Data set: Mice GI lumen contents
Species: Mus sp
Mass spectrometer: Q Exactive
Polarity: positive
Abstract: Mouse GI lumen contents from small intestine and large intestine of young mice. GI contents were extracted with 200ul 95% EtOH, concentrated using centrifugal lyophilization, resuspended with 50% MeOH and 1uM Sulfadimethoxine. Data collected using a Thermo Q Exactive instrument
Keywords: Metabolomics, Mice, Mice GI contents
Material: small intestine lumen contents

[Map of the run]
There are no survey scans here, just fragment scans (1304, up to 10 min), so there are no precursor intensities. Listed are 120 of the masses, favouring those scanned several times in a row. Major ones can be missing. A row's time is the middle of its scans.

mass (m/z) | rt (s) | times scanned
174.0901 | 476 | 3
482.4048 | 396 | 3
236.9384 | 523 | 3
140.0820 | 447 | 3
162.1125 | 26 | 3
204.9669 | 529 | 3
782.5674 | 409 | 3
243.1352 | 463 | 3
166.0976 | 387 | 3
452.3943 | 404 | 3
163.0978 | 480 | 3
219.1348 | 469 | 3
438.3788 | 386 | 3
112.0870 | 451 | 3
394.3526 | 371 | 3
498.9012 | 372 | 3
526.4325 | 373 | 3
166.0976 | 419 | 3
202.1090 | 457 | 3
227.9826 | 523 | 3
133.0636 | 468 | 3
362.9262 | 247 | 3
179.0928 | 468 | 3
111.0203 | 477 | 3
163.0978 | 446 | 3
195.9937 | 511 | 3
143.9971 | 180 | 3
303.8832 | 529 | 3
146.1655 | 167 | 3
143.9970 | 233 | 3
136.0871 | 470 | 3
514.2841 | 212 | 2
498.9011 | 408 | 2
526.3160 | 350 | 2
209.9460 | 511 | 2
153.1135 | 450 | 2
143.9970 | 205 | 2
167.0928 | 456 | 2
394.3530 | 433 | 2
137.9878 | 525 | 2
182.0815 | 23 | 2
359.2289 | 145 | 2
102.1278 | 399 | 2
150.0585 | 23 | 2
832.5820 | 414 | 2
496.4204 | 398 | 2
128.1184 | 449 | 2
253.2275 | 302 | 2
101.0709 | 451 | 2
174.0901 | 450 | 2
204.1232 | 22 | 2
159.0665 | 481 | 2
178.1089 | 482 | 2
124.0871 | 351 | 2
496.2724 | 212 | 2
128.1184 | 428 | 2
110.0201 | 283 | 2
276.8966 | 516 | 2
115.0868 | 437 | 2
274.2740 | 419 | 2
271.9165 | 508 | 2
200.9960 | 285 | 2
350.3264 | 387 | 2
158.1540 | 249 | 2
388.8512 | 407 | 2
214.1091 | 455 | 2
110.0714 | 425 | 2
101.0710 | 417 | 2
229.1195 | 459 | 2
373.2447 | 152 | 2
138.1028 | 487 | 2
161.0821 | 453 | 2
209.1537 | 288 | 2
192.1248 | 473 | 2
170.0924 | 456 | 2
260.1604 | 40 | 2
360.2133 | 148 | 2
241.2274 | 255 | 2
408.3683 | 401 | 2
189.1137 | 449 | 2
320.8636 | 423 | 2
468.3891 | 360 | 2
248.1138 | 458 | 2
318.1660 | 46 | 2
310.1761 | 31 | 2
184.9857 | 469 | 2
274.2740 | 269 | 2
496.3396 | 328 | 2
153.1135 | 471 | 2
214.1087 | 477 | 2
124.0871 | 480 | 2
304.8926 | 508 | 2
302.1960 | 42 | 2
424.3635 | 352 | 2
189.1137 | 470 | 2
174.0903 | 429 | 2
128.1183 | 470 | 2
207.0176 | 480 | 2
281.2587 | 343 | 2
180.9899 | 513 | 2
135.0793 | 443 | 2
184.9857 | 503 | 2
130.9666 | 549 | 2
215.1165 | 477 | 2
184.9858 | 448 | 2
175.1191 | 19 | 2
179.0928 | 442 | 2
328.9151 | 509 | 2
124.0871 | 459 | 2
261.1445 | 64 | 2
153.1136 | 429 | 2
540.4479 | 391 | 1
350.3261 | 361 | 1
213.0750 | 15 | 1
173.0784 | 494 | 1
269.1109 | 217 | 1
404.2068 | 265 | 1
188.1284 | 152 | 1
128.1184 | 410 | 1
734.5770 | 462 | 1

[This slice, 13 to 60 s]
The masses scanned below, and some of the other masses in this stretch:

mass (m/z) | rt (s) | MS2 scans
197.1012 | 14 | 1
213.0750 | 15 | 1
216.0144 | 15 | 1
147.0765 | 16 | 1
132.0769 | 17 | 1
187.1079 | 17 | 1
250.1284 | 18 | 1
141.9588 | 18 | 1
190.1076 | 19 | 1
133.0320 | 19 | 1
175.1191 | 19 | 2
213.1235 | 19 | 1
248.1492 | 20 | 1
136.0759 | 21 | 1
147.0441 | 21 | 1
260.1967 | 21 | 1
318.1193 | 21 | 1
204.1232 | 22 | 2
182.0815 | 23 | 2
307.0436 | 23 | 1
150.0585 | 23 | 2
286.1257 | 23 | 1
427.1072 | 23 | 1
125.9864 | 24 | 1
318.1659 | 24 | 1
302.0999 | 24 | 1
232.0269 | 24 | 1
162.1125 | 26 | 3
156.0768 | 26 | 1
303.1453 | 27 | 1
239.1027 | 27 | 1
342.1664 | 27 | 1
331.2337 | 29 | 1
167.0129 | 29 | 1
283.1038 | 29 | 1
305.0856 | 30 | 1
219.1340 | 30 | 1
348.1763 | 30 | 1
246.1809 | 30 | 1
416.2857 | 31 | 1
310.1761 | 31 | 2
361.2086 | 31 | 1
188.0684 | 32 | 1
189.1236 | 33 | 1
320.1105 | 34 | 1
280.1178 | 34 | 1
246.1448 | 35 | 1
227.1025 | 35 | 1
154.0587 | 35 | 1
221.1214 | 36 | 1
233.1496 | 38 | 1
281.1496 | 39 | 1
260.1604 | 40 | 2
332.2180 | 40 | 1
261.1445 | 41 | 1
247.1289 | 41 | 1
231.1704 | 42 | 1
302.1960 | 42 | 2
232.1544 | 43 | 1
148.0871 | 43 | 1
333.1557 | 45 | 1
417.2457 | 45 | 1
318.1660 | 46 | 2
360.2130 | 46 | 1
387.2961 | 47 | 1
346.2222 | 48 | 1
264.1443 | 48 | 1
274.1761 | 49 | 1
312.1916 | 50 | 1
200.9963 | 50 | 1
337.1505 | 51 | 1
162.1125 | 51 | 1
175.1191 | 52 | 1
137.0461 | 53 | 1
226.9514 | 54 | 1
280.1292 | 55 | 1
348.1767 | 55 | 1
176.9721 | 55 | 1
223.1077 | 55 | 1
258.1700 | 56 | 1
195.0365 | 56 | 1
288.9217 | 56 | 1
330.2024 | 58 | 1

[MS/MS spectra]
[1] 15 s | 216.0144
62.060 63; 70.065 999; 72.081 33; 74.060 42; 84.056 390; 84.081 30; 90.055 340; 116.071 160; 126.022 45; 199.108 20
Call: Unassigned.

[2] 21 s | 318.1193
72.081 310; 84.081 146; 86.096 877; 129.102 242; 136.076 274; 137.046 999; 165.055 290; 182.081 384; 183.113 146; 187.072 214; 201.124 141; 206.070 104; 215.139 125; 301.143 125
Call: Low-mass fragments fit 137.046 C5H5N4O+, 136.076 C8H10NO+, 129.102 C6H13N2O+, 86.096 C5H12N+, 84.081 C5H10N+, 72.081 C4H10N+. Candidate ion formulas, none certain: C14H16N5O4+, score 0.09.

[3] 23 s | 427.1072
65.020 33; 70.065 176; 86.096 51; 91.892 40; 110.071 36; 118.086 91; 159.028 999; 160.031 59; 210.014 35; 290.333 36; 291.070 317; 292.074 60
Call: Candidate ion formulas, none certain: C20H19N4O5S+, score 0.51. If right, neutral C20H18N4O5S, [M+H]+. Under C20H19N4O5S+: peaks explained: 291.070 C16H11N4S+, 70.065 C4H8N+.

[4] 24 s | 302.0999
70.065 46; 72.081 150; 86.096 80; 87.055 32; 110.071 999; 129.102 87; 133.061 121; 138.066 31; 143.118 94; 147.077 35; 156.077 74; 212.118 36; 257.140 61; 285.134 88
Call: Best ion formula, uncertain: C14H17NNaO5+. This ion alone may not settle the call.

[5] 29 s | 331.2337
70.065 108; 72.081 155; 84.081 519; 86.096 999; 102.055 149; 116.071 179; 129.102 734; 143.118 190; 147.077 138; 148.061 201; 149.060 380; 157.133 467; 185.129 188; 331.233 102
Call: Likely formula C15H30N4O4 ([M+H]+, ion C15H31N4O4+). Estimated probability 0.94.
Peaks:
  m/z 70.065 C4H8N+
  m/z 72.081 C4H10N+
  m/z 84.081 C5H10N+
  m/z 86.096 C5H12N+
  m/z 102.055 C4H8NO2+
  m/z 116.071 C5H10NO2+
  m/z 129.102 C6H13N2O+
  m/z 143.118 C7H15N2O+
  m/z 147.077 C5H11N2O3+
  m/z 148.061 C5H10NO4+
  m/z 149.060 C9H9O2+
  m/z 157.133 C8H17N2O+
  m/z 185.129 C9H17N2O2+
  m/z 331.233 precursor

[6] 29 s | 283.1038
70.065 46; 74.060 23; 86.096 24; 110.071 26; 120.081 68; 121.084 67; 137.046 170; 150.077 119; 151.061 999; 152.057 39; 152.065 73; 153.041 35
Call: Likely formula C11H14N4O5 ([M+H]+, ion C11H15N4O5+). Estimated probability 0.86.
Peaks:
  m/z 70.065 C4H8N+
  m/z 120.081 C8H10N+
  m/z 137.046 C5H5N4O+
  m/z 151.061 C6H7N4O+
Possible structures for C11H14N4O5 [M+H]+ (probability):
  6-O-methylinosine, COc1ncnc2c1ncn2C1OC(CO)C(O)C1O, p=7%
  1-Methylinosine, Cn1cnc2c(ncn2C2OC(CO)C(O)C2O)c1=O, p=6%
  other, p=87%

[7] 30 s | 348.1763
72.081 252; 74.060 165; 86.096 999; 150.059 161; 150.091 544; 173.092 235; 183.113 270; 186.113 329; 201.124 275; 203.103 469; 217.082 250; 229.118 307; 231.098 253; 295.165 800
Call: Likely formula C14H25N3O7 ([M+H]+, ion C14H26N3O7+). Estimated probability 0.94. Likely class: Polypeptides.
Peaks:
  m/z 72.081 C4H10N+
  m/z 74.060 C3H8NO+
  m/z 86.096 C5H12N+
  m/z 150.091 C9H12NO+
  m/z 173.092 C7H13N2O3+
  m/z 183.113 C9H15N2O2+
  m/z 186.113 C9H16NO3+
  m/z 201.124 C9H17N2O3+
  m/z 203.103 C8H15N2O4+
  m/z 217.082 C8H13N2O5+
  m/z 229.118 C10H17N2O4+
  m/z 231.098 C9H15N2O5+

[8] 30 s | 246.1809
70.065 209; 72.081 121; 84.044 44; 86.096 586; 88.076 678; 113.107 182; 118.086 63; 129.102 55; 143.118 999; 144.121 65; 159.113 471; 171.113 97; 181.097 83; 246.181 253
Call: Candidate ion formulas, none certain: C11H24N3O3+, score 0.55. Under C11H24N3O3+: peaks explained: 171.113 C8H15N2O2+, 159.113 C7H15N2O2+, 143.118 C7H15N2O+, 129.102 C6H13N2O+, 118.086 C5H12NO2+, 113.107 C6H13N2+, 88.076 C4H10NO+, 86.096 C5H12N+, 84.044 C4H6NO+, 72.081 C4H10N+, 70.065 C4H8N+.

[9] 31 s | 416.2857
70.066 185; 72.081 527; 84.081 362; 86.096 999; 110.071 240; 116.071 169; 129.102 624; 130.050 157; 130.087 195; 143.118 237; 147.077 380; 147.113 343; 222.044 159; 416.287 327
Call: Likely formula C19H37N5O5 ([M+H]+, ion C19H38N5O5+). Estimated probability 0.94.
Peaks:
  m/z 70.066 C4H8N+
  m/z 72.081 C4H10N+
  m/z 84.081 C5H10N+
  m/z 86.096 C5H12N+
  m/z 110.071 C5H8N3+
  m/z 116.071 C5H10NO2+
  m/z 129.102 C6H13N2O+
  m/z 130.050 C5H8NO3+
  m/z 130.087 C6H12NO2+
  m/z 143.118 C7H15N2O+
  m/z 147.077 C5H11N2O3+
  m/z 147.113 C6H15N2O2+
  m/z 416.287 precursor

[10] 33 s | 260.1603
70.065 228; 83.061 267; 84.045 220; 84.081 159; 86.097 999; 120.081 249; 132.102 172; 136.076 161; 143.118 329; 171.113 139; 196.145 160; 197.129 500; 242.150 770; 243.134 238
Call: Likely formula C11H21N3O4 ([M+H]+, ion C11H22N3O4+). Estimated probability 0.95. Likely class: Carboxylic acids and derivatives.
Peaks:
  m/z 70.065 C4H8N+
  m/z 83.061 C4H7N2+
  m/z 84.045 C4H6NO+
  m/z 84.081 C5H10N+
  m/z 86.097 C5H12N+
  m/z 120.081 C8H10N+
  m/z 132.102 C6H14NO2+
  m/z 136.076 C8H10NO+
  m/z 143.118 C7H15N2O+
  m/z 171.113 C8H15N2O2+ (C3H7NO2 lost)
  m/z 196.145 C10H18N3O+ (CH2O2 + H2O lost)
  m/z 197.129 C10H17N2O2+ (CH5NO2 lost)
  m/z 242.150 C11H20N3O3+ (H2O lost)
  m/z 243.134 C11H19N2O4+ (NH3 lost)
Possible structures for C11H21N3O4 [M+H]+ (probability):
  Gln-Ile, CCC(C)C(NC(=O)C(N)CCC(N)=O)C(=O)O, p=10%
  Gln-Leu, CC(C)CC(NC(=O)C(N)CCC(N)=O)C(=O)O, p=6%
  other, p=84%

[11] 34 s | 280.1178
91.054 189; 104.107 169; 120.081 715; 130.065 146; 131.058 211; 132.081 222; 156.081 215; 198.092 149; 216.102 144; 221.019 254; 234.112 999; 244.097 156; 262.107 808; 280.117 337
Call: The ion is C14H18NO5+. Estimated probability 0.99.
Peaks:
  m/z 91.054 C7H7+
  m/z 120.081 C8H10N+
  m/z 130.065 C9H8N+
  m/z 132.081 C9H10N+
  m/z 156.081 C11H10N+
  m/z 198.092 C13H12NO+
  m/z 216.102 C13H14NO2+ (CH2O2 + H2O lost)
  m/z 234.112 C13H16NO3+ (CH2O2 lost)
  m/z 244.097 C14H14NO3+ (2 H2O lost)
  m/z 262.107 C14H16NO4+ (H2O lost)
  m/z 280.117 precursor

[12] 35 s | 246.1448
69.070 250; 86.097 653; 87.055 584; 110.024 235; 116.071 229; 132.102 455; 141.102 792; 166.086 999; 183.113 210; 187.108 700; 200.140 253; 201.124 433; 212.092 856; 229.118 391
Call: Likely formula C10H19N3O4 ([M+H]+, ion C10H20N3O4+). Estimated probability 0.97.
Peaks:
  m/z 69.070 C5H9+
  m/z 86.097 C5H12N+
  m/z 87.055 C3H7N2O+
  m/z 110.024 C5H4NO2+
  m/z 116.071 C5H10NO2+
  m/z 132.102 C6H14NO2+
  m/z 141.102 C7H13N2O+
  m/z 166.086 C9H12NO2+
  m/z 183.113 C9H15N2O2+ (CH5NO2 lost)
  m/z 187.108 C8H15N2O3+ (C2H5NO lost)
  m/z 200.140 C9H18N3O2+ (CH2O2 lost)
  m/z 201.124 C9H17N2O3+ (CH3NO lost)
  m/z 229.118 C10H17N2O4+ (NH3 lost)
Possible structures for C10H19N3O4 [M+H]+ (probability):
  Asparaginyl-Isoleucine, CCC(C)C(NC(=O)C(N)CC(N)=O)C(=O)O, p=18%
  Asn-Leu, CC(C)CC(NC(=O)C(N)CC(N)=O)C(=O)O, p=4%
  other, p=78%

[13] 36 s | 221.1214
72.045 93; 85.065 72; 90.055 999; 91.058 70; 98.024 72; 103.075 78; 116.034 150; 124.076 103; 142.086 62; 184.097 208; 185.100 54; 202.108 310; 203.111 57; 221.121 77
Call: Likely pantothenic acid, CC(C)(CO)C(O)C(=O)NCCC(=O)O (C9H17NO5, [M+H]+). The selected precursor is its M+1 isotope peak. Estimated probability 0.81.

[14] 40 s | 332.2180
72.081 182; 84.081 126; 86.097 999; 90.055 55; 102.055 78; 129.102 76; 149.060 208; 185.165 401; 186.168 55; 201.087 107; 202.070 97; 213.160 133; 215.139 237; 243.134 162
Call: Likely formula C15H29N3O5 ([M+H]+, ion C15H30N3O5+). Estimated probability 0.95.
Peaks:
  m/z 72.081 C4H10N+
  m/z 84.081 C5H10N+
  m/z 86.097 C5H12N+
  m/z 90.055 C3H8NO2+
  m/z 102.055 C4H8NO2+
  m/z 129.102 C6H13N2O+
  m/z 149.060 C9H9O2+
  m/z 185.165 C10H21N2O+
  m/z 201.087 C8H13N2O4+
  m/z 202.070 C8H12NO5+
  m/z 213.160 C11H21N2O2+
  m/z 215.139 C10H19N2O3+
  m/z 243.134 C11H19N2O4+ (C4H11NO lost)
Possible structures for C15H29N3O5 [M+H]+ (probability):
  Leu-Val-Thr, CC(C)CC(N)C(=O)NC(C(=O)NC(C(=O)O)C(C)O)C(C)C, p=9%
  Val-Leu-Thr, CC(C)CC(NC(=O)C(N)C(C)C)C(=O)NC(C(=O)O)C(C)O, p=5%
  Ile-Val-Thr, CCC(C)C(N)C(=O)NC(C(=O)NC(C(=O)O)C(C)O)C(C)C, p=4%
  other, p=82%

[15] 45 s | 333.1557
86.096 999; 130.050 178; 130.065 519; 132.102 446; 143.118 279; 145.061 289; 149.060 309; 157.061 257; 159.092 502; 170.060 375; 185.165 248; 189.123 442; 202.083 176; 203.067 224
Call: Best ion formula, uncertain: C16H21N4O4+. This ion alone may not settle the call. Estimated probability 0.70.
Peaks:
  m/z 86.096 C5H12N+
  m/z 130.050 C5H8NO3+
  m/z 130.065 C9H8N+
  m/z 132.102 C6H14NO2+
  m/z 143.118 C7H15N2O+
  m/z 145.061 C5H9N2O3+
  m/z 149.060 C9H9O2+
  m/z 157.061 C6H9N2O3+
  m/z 159.092 C10H11N2+
  m/z 170.060 C11H8NO+
  m/z 189.123 C8H17N2O3+
  m/z 202.083 C7H12N3O4+

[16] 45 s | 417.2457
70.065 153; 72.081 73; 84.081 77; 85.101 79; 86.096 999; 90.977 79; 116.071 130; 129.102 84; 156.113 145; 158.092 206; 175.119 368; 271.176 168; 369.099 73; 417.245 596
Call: Likely formula C17H32N6O6 ([M+H]+, ion C17H33N6O6+). Estimated probability 0.94. Likely class: Polypeptides.
Peaks:
  m/z 70.065 C4H8N+
  m/z 72.081 C4H10N+
  m/z 84.081 C5H10N+
  m/z 85.101 C6H13+
  m/z 86.096 C5H12N+
  m/z 116.071 C5H10NO2+
  m/z 129.102 C6H13N2O+
  m/z 156.113 C7H14N3O+
  m/z 158.092 C6H12N3O2+
  m/z 175.119 C6H15N4O2+
  m/z 271.176 C12H23N4O3+
  m/z 417.245 precursor

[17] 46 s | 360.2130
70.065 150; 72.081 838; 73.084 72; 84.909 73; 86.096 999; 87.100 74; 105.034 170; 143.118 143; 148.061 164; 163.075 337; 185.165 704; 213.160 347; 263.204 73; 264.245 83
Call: Likely formula C16H29N3O6 ([M+H]+, ion C16H30N3O6+). Estimated probability 0.97.
Peaks:
  m/z 70.065 C4H8N+
  m/z 72.081 C4H10N+
  m/z 86.096 C5H12N+
  m/z 105.034 C7H5O+
  m/z 143.118 C7H15N2O+
  m/z 148.061 C5H10NO4+
  m/z 163.075 C10H11O2+
  m/z 185.165 C10H21N2O+
  m/z 213.160 C11H21N2O2+
Possible structures for C16H29N3O6 [M+H]+ (probability):
  Val-Leu-Glu, CC(C)CC(NC(=O)C(N)C(C)C)C(=O)NC(CCC(=O)O)C(=O)O, p=12%
  other, p=88%

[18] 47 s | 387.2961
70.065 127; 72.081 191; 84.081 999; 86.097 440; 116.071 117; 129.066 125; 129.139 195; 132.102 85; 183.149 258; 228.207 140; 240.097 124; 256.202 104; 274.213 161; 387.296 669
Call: Likely formula C19H38N4O4 ([M+H]+, ion C19H39N4O4+). Estimated probability 0.90. Likely class: Carboxylic acids and derivatives.
Peaks:
  m/z 70.065 C4H8N+
  m/z 72.081 C4H10N+
  m/z 84.081 C5H10N+
  m/z 86.097 C5H12N+
  m/z 116.071 C5H10NO2+
  m/z 129.066 C5H9N2O2+
  m/z 129.139 C7H17N2+
  m/z 132.102 C6H14NO2+
  m/z 183.149 C10H19N2O+
  m/z 228.207 C12H26N3O+
  m/z 256.202 C13H26N3O2+
  m/z 274.213 C13H28N3O3+
  m/z 387.296 precursor

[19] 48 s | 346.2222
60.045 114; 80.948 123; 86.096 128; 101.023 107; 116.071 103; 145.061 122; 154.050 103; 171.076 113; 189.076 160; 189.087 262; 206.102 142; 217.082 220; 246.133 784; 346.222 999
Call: Likely formula C17H31NO6 ([M+H]+, ion C17H32NO6+). This scan alone may not settle the call. Estimated probability 0.71.
Peaks:
  m/z 60.045 C2H6NO+
  m/z 86.096 C5H12N+
  m/z 101.023 C4H5O3+
  m/z 116.071 C5H10NO2+
  m/z 154.050 C7H8NO3+
  m/z 189.076 C8H13O5+
  m/z 206.102 C8H16NO5+
  m/z 246.133 C11H20NO5+
  m/z 346.222 precursor
Possible structures for C17H31NO6 [M+H]+ (probability):
  COC(=O)CC(OCCN1C(C)(C)CC(O)CC1(C)C)C(=O)OC, p=17%
  other, p=83%

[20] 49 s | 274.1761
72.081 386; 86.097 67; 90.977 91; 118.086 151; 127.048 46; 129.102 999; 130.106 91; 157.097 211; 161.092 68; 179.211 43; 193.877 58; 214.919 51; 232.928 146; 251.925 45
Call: Likely formula C12H23N3O4 ([M+H]+, ion C12H24N3O4+). Estimated probability 0.97.
Peaks:
  m/z 72.081 C4H10N+
  m/z 86.097 C5H12N+
  m/z 118.086 C5H12NO2+
  m/z 129.102 C6H13N2O+
  m/z 157.097 C7H13N2O2+
  m/z 161.092 C6H13N2O3+
Possible structures for C12H23N3O4 [M+H]+ (probability):
  Gly-Val-Val, CC(C)C(NC(=O)C(NC(=O)CN)C(C)C)C(=O)O, p=45%
  Val-Gly-Val, CC(C)C(N)C(=O)NCC(=O)NC(C(=O)O)C(C)C, p=5%
  other, p=50%

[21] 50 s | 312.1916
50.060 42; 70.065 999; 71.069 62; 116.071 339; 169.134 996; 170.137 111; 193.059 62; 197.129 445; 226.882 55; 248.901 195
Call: [M+H]+ of C15H25N3O4; a weak lead is Pro-Val-Pro, CC(C)C(NC(=O)C1CCCN1)C(=O)N1CCCC1C(=O)O or something close to it. Estimated probability 0.61. Likely class: Carboxylic acids and derivatives.
Peaks:
  m/z 70.065 C4H8N+
  m/z 116.071 C5H10NO2+
  m/z 169.134 C9H17N2O+
  m/z 197.129 C10H17N2O2+

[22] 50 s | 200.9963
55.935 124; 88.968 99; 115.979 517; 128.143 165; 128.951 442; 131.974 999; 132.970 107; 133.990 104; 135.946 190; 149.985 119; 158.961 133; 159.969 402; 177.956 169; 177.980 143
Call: Reads as inorganic or metal-containing ion. Estimated probability 0.80.

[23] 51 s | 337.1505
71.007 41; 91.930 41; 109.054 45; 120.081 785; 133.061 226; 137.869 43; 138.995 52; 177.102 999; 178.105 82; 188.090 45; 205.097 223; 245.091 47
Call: [M+H]+ of C15H20N4O5; a weak lead is NCC(=O)NC(Cc1ccccc1)C(=O)NCC(=O)NCC(=O)O or something close to it. Estimated probability 0.66.
Peaks:
  m/z 120.081 C8H10N+
  m/z 133.061 C4H9N2O3+
  m/z 177.102 C10H13N2O+
  m/z 205.097 C11H13N2O2+
  m/z 245.091 C13H13N2O3+ (C2H8N2O2 lost)

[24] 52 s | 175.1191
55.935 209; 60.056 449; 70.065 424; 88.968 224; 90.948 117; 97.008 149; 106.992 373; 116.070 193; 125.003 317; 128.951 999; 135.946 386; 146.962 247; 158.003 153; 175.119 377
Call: Likely Arginine, NC(N)=NCCCC(N)C(=O)O (C6H14N4O2, [M+H]+). Some main peaks are unassigned, so the spectrum may be mixed.

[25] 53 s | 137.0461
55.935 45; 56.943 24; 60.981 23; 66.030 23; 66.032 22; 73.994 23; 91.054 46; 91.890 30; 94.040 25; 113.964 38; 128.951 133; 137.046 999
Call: Best ion formula, uncertain: C5H5N4O+. The call may need more than this one scan.

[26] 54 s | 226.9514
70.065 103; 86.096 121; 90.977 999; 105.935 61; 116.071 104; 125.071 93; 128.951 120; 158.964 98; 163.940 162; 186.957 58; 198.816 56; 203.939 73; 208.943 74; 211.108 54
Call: Reads as salt cluster ion. Estimated probability 0.80.

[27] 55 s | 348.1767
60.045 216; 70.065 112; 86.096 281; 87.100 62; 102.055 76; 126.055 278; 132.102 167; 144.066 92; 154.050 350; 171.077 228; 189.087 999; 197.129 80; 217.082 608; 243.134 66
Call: Likely formula C14H25N3O7 ([M+H]+, ion C14H26N3O7+). Estimated probability 0.97. Likely class: Carboxylic acids and derivatives.
Peaks:
  m/z 60.045 C2H6NO+
  m/z 70.065 C4H8N+
  m/z 86.096 C5H12N+
  m/z 102.055 C4H8NO2+
  m/z 126.055 C6H8NO2+
  m/z 132.102 C6H14NO2+
  m/z 144.066 C6H10NO3+
  m/z 154.050 C7H8NO3+
  m/z 171.077 C7H11N2O3+
  m/z 189.087 C7H13N2O4+
  m/z 197.129 C10H17N2O2+
  m/z 217.082 C8H13N2O5+
  m/z 243.134 C11H19N2O4+
Possible structures for C14H25N3O7 [M+H]+ (probability):
  Ser-Glu-Leu, CC(C)CC(NC(=O)C(CCC(=O)O)NC(=O)C(N)CO)C(=O)O, p=24%
  Ser-Glu-Ile, CCC(C)C(NC(=O)C(CCC(=O)O)NC(=O)C(N)CO)C(=O)O, p=7%
  other, p=69%

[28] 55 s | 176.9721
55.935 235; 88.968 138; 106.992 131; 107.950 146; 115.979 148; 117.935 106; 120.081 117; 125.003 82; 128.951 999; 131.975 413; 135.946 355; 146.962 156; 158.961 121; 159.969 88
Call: Reads as inorganic or metal-containing ion. Estimated probability 0.80.

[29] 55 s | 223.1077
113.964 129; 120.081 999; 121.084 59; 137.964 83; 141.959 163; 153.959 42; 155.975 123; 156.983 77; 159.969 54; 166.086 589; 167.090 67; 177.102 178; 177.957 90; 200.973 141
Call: [M+H]+ of C11H14N2O3; probably Glycyl-phenylalanine, NCC(=O)NC(Cc1ccccc1)C(=O)O or a near isomer. Estimated probability 0.88.
Peaks:
  m/z 120.081 C8H10N+
  m/z 166.086 C9H12NO2+ (C2H3NO lost)
  m/z 177.102 C10H13N2O+ (CH2O2 lost)

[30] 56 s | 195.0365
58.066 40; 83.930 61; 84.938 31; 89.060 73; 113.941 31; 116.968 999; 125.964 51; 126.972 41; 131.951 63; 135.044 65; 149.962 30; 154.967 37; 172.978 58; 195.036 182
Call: Reads as inorganic or metal-containing ion. Estimated probability 0.80.

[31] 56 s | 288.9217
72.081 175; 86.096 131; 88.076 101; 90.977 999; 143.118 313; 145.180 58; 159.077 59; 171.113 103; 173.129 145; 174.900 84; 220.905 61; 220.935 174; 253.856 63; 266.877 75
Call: Reads as inorganic or metal-containing ion. Estimated probability 0.80.

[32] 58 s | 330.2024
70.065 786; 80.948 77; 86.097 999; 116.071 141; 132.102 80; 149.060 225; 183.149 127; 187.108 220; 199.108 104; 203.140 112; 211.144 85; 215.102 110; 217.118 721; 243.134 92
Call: [M+H]+ of C15H27N3O5; a weak lead is Ile-Pro-Thr, CCC(C)C(N)C(=O)N1CCCC1C(=O)NC(C(=O)O)C(C)O or something close to it. Estimated probability 0.57.
Peaks:
  m/z 70.065 C4H8N+
  m/z 86.097 C5H12N+
  m/z 116.071 C5H10NO2+
  m/z 132.102 C6H14NO2+
  m/z 149.060 C9H9O2+
  m/z 183.149 C10H19N2O+
  m/z 187.108 C8H15N2O3+
  m/z 199.108 C9H15N2O3+
  m/z 203.140 C9H19N2O3+
  m/z 211.144 C11H19N2O2+
  m/z 215.102 C9H15N2O4+
  m/z 217.118 C9H17N2O4+
  m/z 243.134 C11H19N2O4+ (C4H9NO lost)

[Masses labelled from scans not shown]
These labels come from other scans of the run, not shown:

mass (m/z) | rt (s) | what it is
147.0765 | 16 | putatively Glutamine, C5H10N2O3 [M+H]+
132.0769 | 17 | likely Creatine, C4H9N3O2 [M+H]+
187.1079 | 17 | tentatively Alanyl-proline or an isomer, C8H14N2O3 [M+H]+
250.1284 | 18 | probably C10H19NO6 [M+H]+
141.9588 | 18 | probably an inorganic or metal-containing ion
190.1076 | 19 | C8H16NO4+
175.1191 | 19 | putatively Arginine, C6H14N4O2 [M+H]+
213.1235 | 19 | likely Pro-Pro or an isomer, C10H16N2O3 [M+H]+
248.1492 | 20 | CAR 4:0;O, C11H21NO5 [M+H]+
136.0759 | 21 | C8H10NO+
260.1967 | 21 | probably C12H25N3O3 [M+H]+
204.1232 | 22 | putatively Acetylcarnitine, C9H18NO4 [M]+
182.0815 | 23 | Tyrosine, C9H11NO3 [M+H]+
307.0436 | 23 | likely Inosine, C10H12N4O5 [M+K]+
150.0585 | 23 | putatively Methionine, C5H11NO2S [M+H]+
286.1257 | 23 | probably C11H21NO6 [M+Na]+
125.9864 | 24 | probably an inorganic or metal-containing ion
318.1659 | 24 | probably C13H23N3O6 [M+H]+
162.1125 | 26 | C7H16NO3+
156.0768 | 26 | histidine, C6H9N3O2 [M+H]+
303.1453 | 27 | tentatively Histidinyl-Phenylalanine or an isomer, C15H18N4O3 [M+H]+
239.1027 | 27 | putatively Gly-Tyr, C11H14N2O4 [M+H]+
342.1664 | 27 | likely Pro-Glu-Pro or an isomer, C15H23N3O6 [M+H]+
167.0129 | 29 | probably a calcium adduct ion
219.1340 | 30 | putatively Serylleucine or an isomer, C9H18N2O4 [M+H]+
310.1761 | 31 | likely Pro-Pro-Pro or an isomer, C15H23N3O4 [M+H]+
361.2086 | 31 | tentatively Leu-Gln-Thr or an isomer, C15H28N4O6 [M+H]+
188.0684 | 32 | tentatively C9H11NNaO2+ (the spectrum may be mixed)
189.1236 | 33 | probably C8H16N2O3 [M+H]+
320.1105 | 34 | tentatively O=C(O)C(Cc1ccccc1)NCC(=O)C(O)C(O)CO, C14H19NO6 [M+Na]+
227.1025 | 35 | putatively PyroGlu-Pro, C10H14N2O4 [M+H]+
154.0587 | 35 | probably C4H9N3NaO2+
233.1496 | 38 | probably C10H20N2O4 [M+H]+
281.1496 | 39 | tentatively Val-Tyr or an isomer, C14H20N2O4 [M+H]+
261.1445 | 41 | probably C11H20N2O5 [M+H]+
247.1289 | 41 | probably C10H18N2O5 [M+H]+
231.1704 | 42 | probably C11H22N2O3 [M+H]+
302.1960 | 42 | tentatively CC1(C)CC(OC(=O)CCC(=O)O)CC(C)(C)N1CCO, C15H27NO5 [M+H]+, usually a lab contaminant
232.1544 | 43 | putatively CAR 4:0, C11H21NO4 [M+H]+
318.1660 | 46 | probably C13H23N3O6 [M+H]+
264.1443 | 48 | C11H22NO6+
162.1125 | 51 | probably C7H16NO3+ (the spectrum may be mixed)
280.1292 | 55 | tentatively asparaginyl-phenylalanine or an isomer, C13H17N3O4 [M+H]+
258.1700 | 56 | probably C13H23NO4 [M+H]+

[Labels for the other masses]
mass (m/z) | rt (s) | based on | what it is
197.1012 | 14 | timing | probably [M+Na]+ of the molecule that gives 175.1191 (putatively Arginine)
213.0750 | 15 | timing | probably [M+K]+ of the molecule that gives 175.1191 (putatively Arginine)
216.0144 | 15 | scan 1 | no label
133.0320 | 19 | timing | probably [M+H-NH3]+ of the molecule that gives 150.0585 (putatively Methionine)
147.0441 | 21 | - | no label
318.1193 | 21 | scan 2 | no label
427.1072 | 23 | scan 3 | no label
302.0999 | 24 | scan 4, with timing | tentatively C14H17NNaO5+, though it may just be [M+K]+ of the molecule that gives 286.1257 (C11H21NO6)
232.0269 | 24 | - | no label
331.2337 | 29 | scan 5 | probably C15H30N4O4 [M+H]+
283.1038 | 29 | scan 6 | probably C11H14N4O5 [M+H]+
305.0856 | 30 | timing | probably [M+Na]+ of the molecule that gives 283.1038 (C11H14N4O5)
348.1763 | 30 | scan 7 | probably C14H25N3O7 [M+H]+
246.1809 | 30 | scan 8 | no label
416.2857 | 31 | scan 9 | probably C19H37N5O5 [M+H]+
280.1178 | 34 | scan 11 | C14H18NO5+
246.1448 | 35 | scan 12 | probably C10H19N3O4 [M+H]+
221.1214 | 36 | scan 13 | perhaps an isotope peak of C9H18NO5+
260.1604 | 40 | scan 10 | probably C11H21N3O4 [M+H]+
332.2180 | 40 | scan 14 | probably C15H29N3O5 [M+H]+
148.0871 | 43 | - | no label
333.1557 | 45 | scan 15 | tentatively C16H21N4O4+
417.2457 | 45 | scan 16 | probably C17H32N6O6 [M+H]+
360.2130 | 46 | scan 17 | probably C16H29N3O6 [M+H]+
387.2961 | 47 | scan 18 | probably C19H38N4O4 [M+H]+
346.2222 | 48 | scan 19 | probably C17H31NO6 [M+H]+
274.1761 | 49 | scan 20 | probably C12H23N3O4 [M+H]+
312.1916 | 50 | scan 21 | tentatively Pro-Val-Pro or an isomer, C15H25N3O4 [M+H]+
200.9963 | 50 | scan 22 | probably an inorganic or metal-containing ion
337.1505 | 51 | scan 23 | tentatively NCC(=O)NC(Cc1ccccc1)C(=O)NCC(=O)NCC(=O)O or an isomer, C15H20N4O5 [M+H]+
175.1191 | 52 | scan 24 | likely Arginine, C6H14N4O2 [M+H]+ (the spectrum may be mixed)
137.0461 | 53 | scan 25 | tentatively C5H5N4O+
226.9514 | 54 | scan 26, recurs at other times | probably a salt cluster ion (perhaps background, or a peak's tail)
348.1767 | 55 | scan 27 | probably C14H25N3O7 [M+H]+
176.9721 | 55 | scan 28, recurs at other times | probably an inorganic or metal-containing ion (perhaps background, or a peak's tail)
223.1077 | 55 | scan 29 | likely Glycyl-phenylalanine or an isomer, C11H14N2O3 [M+H]+
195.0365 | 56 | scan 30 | probably an inorganic or metal-containing ion
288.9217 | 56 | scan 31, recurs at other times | probably an inorganic or metal-containing ion (perhaps background, or a peak's tail)
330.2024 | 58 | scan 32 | tentatively Ile-Pro-Thr or an isomer, C15H27N3O5 [M+H]+

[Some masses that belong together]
- At 19 s, 3 masses probably come from one molecule, putatively Arginine (C6H14N4O2): 175.1191 [M+H]+, 197.1012 [M+Na]+ and 213.0750 [M+K]+.
- At 23 s, 2 masses probably come from one molecule, putatively Methionine (C5H11NO2S): 150.0585 [M+H]+ and 133.0320 [M+H-NH3]+.
- At 29 s, 2 masses probably come from one molecule, C11H14N4O5: 283.1038 [M+H]+ and 305.0856 [M+Na]+.